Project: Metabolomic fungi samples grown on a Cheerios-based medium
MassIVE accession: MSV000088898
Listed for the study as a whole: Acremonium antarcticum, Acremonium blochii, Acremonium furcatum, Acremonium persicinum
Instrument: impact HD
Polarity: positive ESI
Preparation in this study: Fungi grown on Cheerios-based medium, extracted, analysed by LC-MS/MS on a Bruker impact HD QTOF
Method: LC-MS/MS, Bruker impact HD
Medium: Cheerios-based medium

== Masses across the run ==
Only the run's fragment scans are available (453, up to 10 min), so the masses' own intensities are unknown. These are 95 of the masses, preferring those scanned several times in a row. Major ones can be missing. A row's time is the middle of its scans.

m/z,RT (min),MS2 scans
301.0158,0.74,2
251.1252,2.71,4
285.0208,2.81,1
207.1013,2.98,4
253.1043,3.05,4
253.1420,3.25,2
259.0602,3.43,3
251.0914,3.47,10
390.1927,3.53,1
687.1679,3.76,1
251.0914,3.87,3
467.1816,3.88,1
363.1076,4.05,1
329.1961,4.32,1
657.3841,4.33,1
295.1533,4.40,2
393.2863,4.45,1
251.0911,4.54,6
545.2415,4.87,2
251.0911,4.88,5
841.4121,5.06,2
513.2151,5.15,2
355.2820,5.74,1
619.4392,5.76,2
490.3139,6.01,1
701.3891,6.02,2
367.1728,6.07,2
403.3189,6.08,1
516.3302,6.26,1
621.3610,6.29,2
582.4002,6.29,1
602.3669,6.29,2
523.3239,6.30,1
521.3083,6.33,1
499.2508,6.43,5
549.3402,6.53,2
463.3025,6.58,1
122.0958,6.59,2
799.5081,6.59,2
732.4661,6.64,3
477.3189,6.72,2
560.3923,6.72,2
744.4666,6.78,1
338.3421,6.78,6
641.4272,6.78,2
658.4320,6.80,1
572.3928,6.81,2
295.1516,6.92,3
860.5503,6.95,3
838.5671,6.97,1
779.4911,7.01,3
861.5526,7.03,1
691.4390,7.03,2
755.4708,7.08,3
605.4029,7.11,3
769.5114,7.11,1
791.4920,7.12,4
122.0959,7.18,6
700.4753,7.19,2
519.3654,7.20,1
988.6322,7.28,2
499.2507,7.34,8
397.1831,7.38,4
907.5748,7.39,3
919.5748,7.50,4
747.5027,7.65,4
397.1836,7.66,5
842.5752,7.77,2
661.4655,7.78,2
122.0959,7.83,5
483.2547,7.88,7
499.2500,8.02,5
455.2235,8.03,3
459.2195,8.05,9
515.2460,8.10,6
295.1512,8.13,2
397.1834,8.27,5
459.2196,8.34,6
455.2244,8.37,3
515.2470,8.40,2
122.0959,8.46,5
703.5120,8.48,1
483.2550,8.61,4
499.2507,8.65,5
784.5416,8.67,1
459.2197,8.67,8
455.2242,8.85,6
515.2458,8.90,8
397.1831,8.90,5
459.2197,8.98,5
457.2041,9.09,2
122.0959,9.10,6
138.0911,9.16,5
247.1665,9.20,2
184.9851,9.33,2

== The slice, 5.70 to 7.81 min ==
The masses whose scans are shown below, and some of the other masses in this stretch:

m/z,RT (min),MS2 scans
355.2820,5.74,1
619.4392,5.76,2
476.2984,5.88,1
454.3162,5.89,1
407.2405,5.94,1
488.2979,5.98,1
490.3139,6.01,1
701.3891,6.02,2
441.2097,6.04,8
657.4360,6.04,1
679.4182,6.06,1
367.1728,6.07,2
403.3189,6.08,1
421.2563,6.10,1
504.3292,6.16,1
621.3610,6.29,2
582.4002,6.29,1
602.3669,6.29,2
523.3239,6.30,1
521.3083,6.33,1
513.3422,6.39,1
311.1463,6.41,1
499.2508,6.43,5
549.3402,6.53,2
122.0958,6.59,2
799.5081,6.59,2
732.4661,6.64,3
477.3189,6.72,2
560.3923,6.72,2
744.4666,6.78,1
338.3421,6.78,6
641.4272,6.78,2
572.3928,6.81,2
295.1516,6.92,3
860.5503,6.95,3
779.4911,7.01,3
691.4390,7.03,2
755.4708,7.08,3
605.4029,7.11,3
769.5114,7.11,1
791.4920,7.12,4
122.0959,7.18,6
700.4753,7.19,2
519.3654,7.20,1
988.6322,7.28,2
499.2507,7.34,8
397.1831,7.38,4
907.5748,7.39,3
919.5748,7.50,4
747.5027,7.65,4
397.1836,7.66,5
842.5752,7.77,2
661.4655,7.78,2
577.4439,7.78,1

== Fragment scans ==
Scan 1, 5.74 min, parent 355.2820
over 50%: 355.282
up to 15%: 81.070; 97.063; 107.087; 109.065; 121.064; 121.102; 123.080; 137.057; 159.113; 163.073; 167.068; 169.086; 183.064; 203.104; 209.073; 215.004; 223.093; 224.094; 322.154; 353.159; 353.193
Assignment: Composition C21H39O4+; not identified further. This scan alone may not settle the call.

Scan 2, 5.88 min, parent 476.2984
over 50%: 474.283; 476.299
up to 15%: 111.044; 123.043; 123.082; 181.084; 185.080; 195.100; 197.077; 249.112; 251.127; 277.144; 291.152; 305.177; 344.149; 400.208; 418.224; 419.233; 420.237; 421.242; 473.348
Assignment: Ion formula probably C25H43NNaO6+. This scan alone may not settle the call.

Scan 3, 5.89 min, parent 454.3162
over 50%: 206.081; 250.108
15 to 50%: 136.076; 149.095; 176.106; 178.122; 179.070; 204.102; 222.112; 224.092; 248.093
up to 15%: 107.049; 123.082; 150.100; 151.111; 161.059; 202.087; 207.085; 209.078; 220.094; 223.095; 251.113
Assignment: Ion formula probably C25H44NO6+. Another ion of the same compound would help confirm this. (p = 0.67).
Annotated peaks: 248.093 C13H14NO4+ | 224.092 C11H14NO4+ | 223.095 C12H15O4+ | 222.112 C12H16NO3+ | 206.081 C11H12NO3+ | 204.102 C12H14NO2+ | 202.087 C12H12NO2+ | 179.070 C10H11O3+ | 178.122 C11H16NO+ | 176.106 C11H14NO+ | 161.059 C10H9O2+ | 151.111 C10H15O+ | 149.095 C10H13O+ | 136.076 C8H10NO+ | 107.049 C7H7O+

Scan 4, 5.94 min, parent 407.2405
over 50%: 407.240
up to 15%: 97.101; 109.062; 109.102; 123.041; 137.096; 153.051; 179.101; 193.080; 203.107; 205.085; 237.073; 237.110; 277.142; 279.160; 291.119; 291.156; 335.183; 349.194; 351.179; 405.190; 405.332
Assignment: Ion formula probably C21H36NaO6+. This scan alone may not settle the call. (p = 0.78).
Annotated peaks: 407.240 precursor | 351.179 C17H28NaO6+ (C4H8 lost) | 291.156 C15H24NaO4+ | 291.119 C14H20NaO5+ | 279.160 C16H23O4+ | 277.142 C14H22NaO4+ | 237.073 C10H14NaO5+ | 205.085 C12H13O3+ | 203.107 C13H15O2+ | 153.051 C6H10NaO3+ | 137.096 C9H13O+ | 109.102 C8H13+ | 109.062 C5H10NaO+ | 97.101 C7H13+

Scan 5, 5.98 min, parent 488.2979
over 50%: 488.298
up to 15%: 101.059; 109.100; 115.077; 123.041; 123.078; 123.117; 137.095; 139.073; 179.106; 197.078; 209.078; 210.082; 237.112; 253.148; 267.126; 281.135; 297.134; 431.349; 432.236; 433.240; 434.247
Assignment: Ion formula probably C26H43NNaO6+. (p = 0.80).
Annotated peaks: 488.298 precursor | 434.247 C22H37NNaO6+ (C4H6 lost) | 432.236 C22H35NNaO6+ (C4H8 lost) | 297.134 C15H21O6+ | 281.135 C13H22NaO5+ | 179.106 C11H15O2+ | 139.073 C6H12NaO2+ | 123.117 C9H15+ | 123.078 C6H12NaO+ | 101.059 C5H9O2+

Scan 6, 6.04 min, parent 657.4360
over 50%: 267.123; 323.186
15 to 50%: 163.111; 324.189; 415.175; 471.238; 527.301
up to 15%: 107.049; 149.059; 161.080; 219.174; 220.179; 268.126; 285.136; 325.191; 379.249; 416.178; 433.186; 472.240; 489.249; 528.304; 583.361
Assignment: Tentatively CC(C)(C)c1cc(CCC(=O)OCC(CO)(CO)COC(=O)CCc2cc(C(C)(C)C)c(O)c(C(C)(C)C)c2)cc(C(C)(C)C)c1O (C39H60O8, [M+H]+). (p = 0.65). Class: Benzene and substituted derivatives.
Possible structures for C39H60O8 [M+H]+ (probability): 65% CC(C)(C)c1cc(CCC(=O)OCC(CO)(CO)COC(=O)CCc2cc(C(C)(C)C)c(O)c(C(C)(C)C)c2)cc(C(C)(C)C)c1O | 7% CC(C)(C)c1cc(CCC(=O)OCC(C)(COC(=O)CCc2cc(C(C)(C)C)c(O)c(C(C)(C)C)c2)C(O)O)cc(C(C)(C)C)c1O | 28% something else
Annotated peaks: 527.301 C31H43O7+ | 471.238 C27H35O7+ | 433.186 C23H29O8+ | 415.175 C23H27O7+ | 379.249 C22H35O5+ | 323.186 C18H27O5+ | 267.123 C14H19O5+ | 219.174 C15H23O+ | 163.111 C11H15O+ | 149.059 C9H9O2+ | 107.049 C7H7O+

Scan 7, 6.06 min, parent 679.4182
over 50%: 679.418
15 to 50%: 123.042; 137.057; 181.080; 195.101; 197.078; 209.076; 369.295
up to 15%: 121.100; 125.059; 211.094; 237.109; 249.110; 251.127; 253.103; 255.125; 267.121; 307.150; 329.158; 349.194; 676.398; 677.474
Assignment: Elutes with scan 6, and the two masses fit one molecule, C39H60O8, as [M+H]+ there and [M+Na]+ here. So this ion is probably C39H60NaO8+.
Annotated peaks: 679.418 precursor | 369.295 C20H42NaO4+ | 253.103 C11H18NaO5+ | 211.094 C9H16NaO4+ | 125.059 C7H9O2+ | 121.100 C9H13+

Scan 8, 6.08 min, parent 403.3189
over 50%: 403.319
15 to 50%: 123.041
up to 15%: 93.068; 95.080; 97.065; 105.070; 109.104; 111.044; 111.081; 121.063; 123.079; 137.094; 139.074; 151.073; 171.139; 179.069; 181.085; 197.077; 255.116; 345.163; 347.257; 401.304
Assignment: Losses from the precursor: C4H8 to 347.257. Low-mass fragments fit 171.139 C10H19O2+, 111.081 C7H11O+, 105.070 C8H9+. Tentative formulas, best first: C24H44NaO3+, score 0.11. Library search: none.

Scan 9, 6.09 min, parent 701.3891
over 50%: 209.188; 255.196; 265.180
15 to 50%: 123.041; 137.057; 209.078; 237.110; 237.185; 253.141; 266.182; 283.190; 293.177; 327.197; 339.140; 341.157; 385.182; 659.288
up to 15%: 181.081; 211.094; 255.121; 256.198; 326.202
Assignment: Tentative formulas, best first: C38H52F3N4O5+, score 0.23. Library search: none.

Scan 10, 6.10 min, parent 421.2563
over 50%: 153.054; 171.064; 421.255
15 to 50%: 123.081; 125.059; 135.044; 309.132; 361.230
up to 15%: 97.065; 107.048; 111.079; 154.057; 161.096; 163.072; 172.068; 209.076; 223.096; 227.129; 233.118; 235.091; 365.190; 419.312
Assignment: Ion formula probably C22H38NaO6+. (p = 0.66).
Annotated peaks: 421.255 precursor | 309.132 C14H22NaO6+ | 227.129 C12H19O4+ | 223.096 C12H15O4+ | 163.072 C8H12NaO2+ | 161.096 C11H13O+ | 153.054 C8H9O3+ | 135.044 C8H7O2+ | 125.059 C7H9O2+ | 123.081 C8H11O+ | 107.048 C5H8NaO+ | 97.065 C6H9O+

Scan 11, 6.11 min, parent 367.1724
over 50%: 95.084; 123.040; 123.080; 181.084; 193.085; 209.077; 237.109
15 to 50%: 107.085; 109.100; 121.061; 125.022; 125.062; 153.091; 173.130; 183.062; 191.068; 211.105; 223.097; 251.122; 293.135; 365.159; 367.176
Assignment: Ion formula probably C19H23N6S+. This scan alone may not settle the call. Much of the strong signal is not assigned to this ion.

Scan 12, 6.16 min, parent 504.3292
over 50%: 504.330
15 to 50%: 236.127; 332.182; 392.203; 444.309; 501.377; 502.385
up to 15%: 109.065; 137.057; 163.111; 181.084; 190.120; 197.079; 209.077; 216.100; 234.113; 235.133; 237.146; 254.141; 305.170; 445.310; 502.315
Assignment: Ion formula probably C27H47NNaO6+. (p = 0.54).
Annotated peaks: 504.330 precursor | 444.309 C25H43NNaO4+ (C2H4O2 lost) | 392.203 C19H31NNaO6+ | 332.182 C17H27NNaO4+ | 305.170 C16H26NaO4+ | 237.146 C12H22NaO3+ | 235.133 C14H19O3+ | 234.113 C13H16NO3+ | 190.120 C10H17NNaO+ | 163.111 C11H15O+ | 109.065 C7H9O+

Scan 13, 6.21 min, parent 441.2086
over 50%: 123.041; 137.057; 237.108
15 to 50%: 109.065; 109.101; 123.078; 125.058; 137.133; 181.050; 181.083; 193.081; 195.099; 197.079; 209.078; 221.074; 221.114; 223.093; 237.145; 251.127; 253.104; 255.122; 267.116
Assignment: C20H34NaO9+; most likely C20H34O9 as [M+Na]+. No structure assigned. This scan alone may not settle the call. (p = 0.81).
Annotated peaks: 253.104 C11H18NaO5+ | 237.145 C12H22NaO3+ | 223.093 C10H16NaO4+ | 221.114 C11H18NaO3+ | 181.050 C9H9O4+ | 137.133 C10H17+ | 123.078 C6H12NaO+ | 109.101 C8H13+ | 109.065 C7H9O+

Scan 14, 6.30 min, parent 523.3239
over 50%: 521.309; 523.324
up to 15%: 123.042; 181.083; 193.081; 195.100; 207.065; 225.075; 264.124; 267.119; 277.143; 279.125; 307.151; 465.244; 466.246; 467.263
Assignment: Tentative formulas, best first: C24H47N2O10+, score 0.13. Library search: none.

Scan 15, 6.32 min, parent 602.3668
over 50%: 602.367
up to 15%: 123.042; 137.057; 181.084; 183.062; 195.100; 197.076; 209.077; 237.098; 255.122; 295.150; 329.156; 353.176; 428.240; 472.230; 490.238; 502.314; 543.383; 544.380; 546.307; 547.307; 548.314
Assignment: Losses from the precursor: C4H8 to 546.307. No confident formula. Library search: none.

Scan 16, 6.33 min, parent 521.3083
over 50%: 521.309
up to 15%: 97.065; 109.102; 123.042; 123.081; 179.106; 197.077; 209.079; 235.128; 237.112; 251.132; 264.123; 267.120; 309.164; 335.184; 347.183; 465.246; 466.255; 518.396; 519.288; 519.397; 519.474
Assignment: C27H46NaO8+; most likely C27H46O8 as [M+Na]+. No structure assigned. This scan alone may not settle the call. (p = 0.80).
Annotated peaks: 521.309 precursor | 465.246 C23H38NaO8+ (C4H8 lost) | 347.183 C18H28NaO5+ | 309.164 C15H26NaO5+ | 267.120 C12H20NaO5+ | 235.128 C12H20NaO3+ | 123.081 C8H11O+ | 109.102 C8H13+ | 97.065 C6H9O+

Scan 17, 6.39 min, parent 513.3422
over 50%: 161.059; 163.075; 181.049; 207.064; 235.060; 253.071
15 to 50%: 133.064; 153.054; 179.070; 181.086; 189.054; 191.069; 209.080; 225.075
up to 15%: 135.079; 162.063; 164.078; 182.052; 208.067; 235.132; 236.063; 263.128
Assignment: C28H49O8+; most likely C28H48O8 as [M+H]+. No structure assigned. (p = 0.85).
Annotated peaks: 263.128 C15H19O4+ | 253.071 C12H13O6+ | 235.132 C14H19O3+ | 235.060 C12H11O5+ | 225.075 C11H13O5+ | 207.064 C11H11O4+ | 191.069 C11H11O3+ | 189.054 C11H9O3+ | 181.049 C9H9O4+ | 179.070 C10H11O3+ | 163.075 C10H11O2+ | 161.059 C10H9O2+ | 153.054 C8H9O3+ | 135.079 C9H11O+ | 133.064 C9H9O+

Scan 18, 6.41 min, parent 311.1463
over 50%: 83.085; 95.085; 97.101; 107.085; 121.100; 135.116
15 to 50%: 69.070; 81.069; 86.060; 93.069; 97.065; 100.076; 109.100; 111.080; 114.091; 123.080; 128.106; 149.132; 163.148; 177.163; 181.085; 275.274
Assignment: Ion formula probably C14H24NaO6+. The call may need more than this one scan. (p = 0.61).
Annotated peaks: 163.148 C12H19+ | 149.132 C11H17+ | 135.116 C10H15+ | 123.080 C8H11O+ | 111.080 C7H11O+ | 107.085 C8H11+ | 97.101 C7H13+ | 97.065 C6H9O+ | 95.085 C7H11+ | 93.069 C7H9+ | 83.085 C6H11+ | 81.069 C6H9+ | 69.070 C5H9+

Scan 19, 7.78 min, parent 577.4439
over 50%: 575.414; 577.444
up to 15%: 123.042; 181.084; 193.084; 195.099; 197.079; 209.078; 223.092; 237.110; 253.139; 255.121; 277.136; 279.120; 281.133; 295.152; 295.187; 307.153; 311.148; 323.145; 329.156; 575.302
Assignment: No confident formula. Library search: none.

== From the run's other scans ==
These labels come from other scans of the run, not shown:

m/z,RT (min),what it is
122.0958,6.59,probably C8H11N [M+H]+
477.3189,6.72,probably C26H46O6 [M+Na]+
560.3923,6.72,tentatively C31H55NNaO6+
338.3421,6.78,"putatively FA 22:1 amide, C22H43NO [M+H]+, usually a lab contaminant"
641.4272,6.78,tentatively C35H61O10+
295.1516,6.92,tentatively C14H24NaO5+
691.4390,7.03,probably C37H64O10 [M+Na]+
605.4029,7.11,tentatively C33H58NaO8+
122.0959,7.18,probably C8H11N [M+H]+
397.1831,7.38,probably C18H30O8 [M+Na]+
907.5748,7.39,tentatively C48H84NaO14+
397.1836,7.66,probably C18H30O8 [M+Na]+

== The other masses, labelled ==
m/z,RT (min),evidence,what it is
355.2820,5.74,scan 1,probably C21H39O4+
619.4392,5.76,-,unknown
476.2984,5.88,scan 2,tentatively C25H43NNaO6+
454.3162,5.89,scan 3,tentatively C25H44NO6+
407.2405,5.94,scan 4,tentatively C21H36NaO6+
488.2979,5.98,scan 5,tentatively C26H43NNaO6+
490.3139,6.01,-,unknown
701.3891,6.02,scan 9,unknown
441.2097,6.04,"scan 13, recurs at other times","probably C20H34O9 [M+Na]+ (perhaps background, or a peak's tail)"
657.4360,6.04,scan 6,"tentatively CC(C)(C)c1cc(CCC(=O)OCC(CO)(CO)COC(=O)CCc2cc(C(C)(C)C)c(O)c(C(C)(C)C)c2)cc(C(C)(C)C)c1O, C39H60O8 [M+H]+, usually a lab contaminant"
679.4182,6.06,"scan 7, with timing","probably [M+Na]+ of the molecule that gives 657.4360 (C39H60O8), usually a lab contaminant"
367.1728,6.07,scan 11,tentatively C19H23N6S+ (the spectrum may be mixed)
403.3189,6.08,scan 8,unknown
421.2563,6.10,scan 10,tentatively C22H38NaO6+
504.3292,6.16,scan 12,tentatively C27H47NNaO6+
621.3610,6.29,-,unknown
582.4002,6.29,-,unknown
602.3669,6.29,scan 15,unknown
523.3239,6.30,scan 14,unknown
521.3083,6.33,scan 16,probably C27H46O8 [M+Na]+
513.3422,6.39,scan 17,probably C28H48O8 [M+H]+
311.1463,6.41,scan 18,tentatively C14H24NaO6+
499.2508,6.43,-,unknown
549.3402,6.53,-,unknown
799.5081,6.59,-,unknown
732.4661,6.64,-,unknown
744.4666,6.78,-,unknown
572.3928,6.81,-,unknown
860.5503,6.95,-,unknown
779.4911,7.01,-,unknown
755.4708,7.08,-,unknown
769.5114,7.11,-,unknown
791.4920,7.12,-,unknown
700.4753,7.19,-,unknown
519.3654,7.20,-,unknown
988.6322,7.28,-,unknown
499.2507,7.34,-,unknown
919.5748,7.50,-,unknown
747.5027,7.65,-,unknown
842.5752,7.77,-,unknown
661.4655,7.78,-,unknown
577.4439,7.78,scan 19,unknown

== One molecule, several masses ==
- At 6.04 min, 2 masses probably come from one molecule, tentatively CC(C)(C)c1cc(CCC(=O)OCC(CO)(CO)COC(=O)CCc2cc(C(C)(C)C)c(O)c(C(C)(C)C)c2)cc(C(C)(C)C)c1O (C39H60O8), usually a lab contaminant: 657.4360 [M+H]+ and 679.4182 [M+Na]+.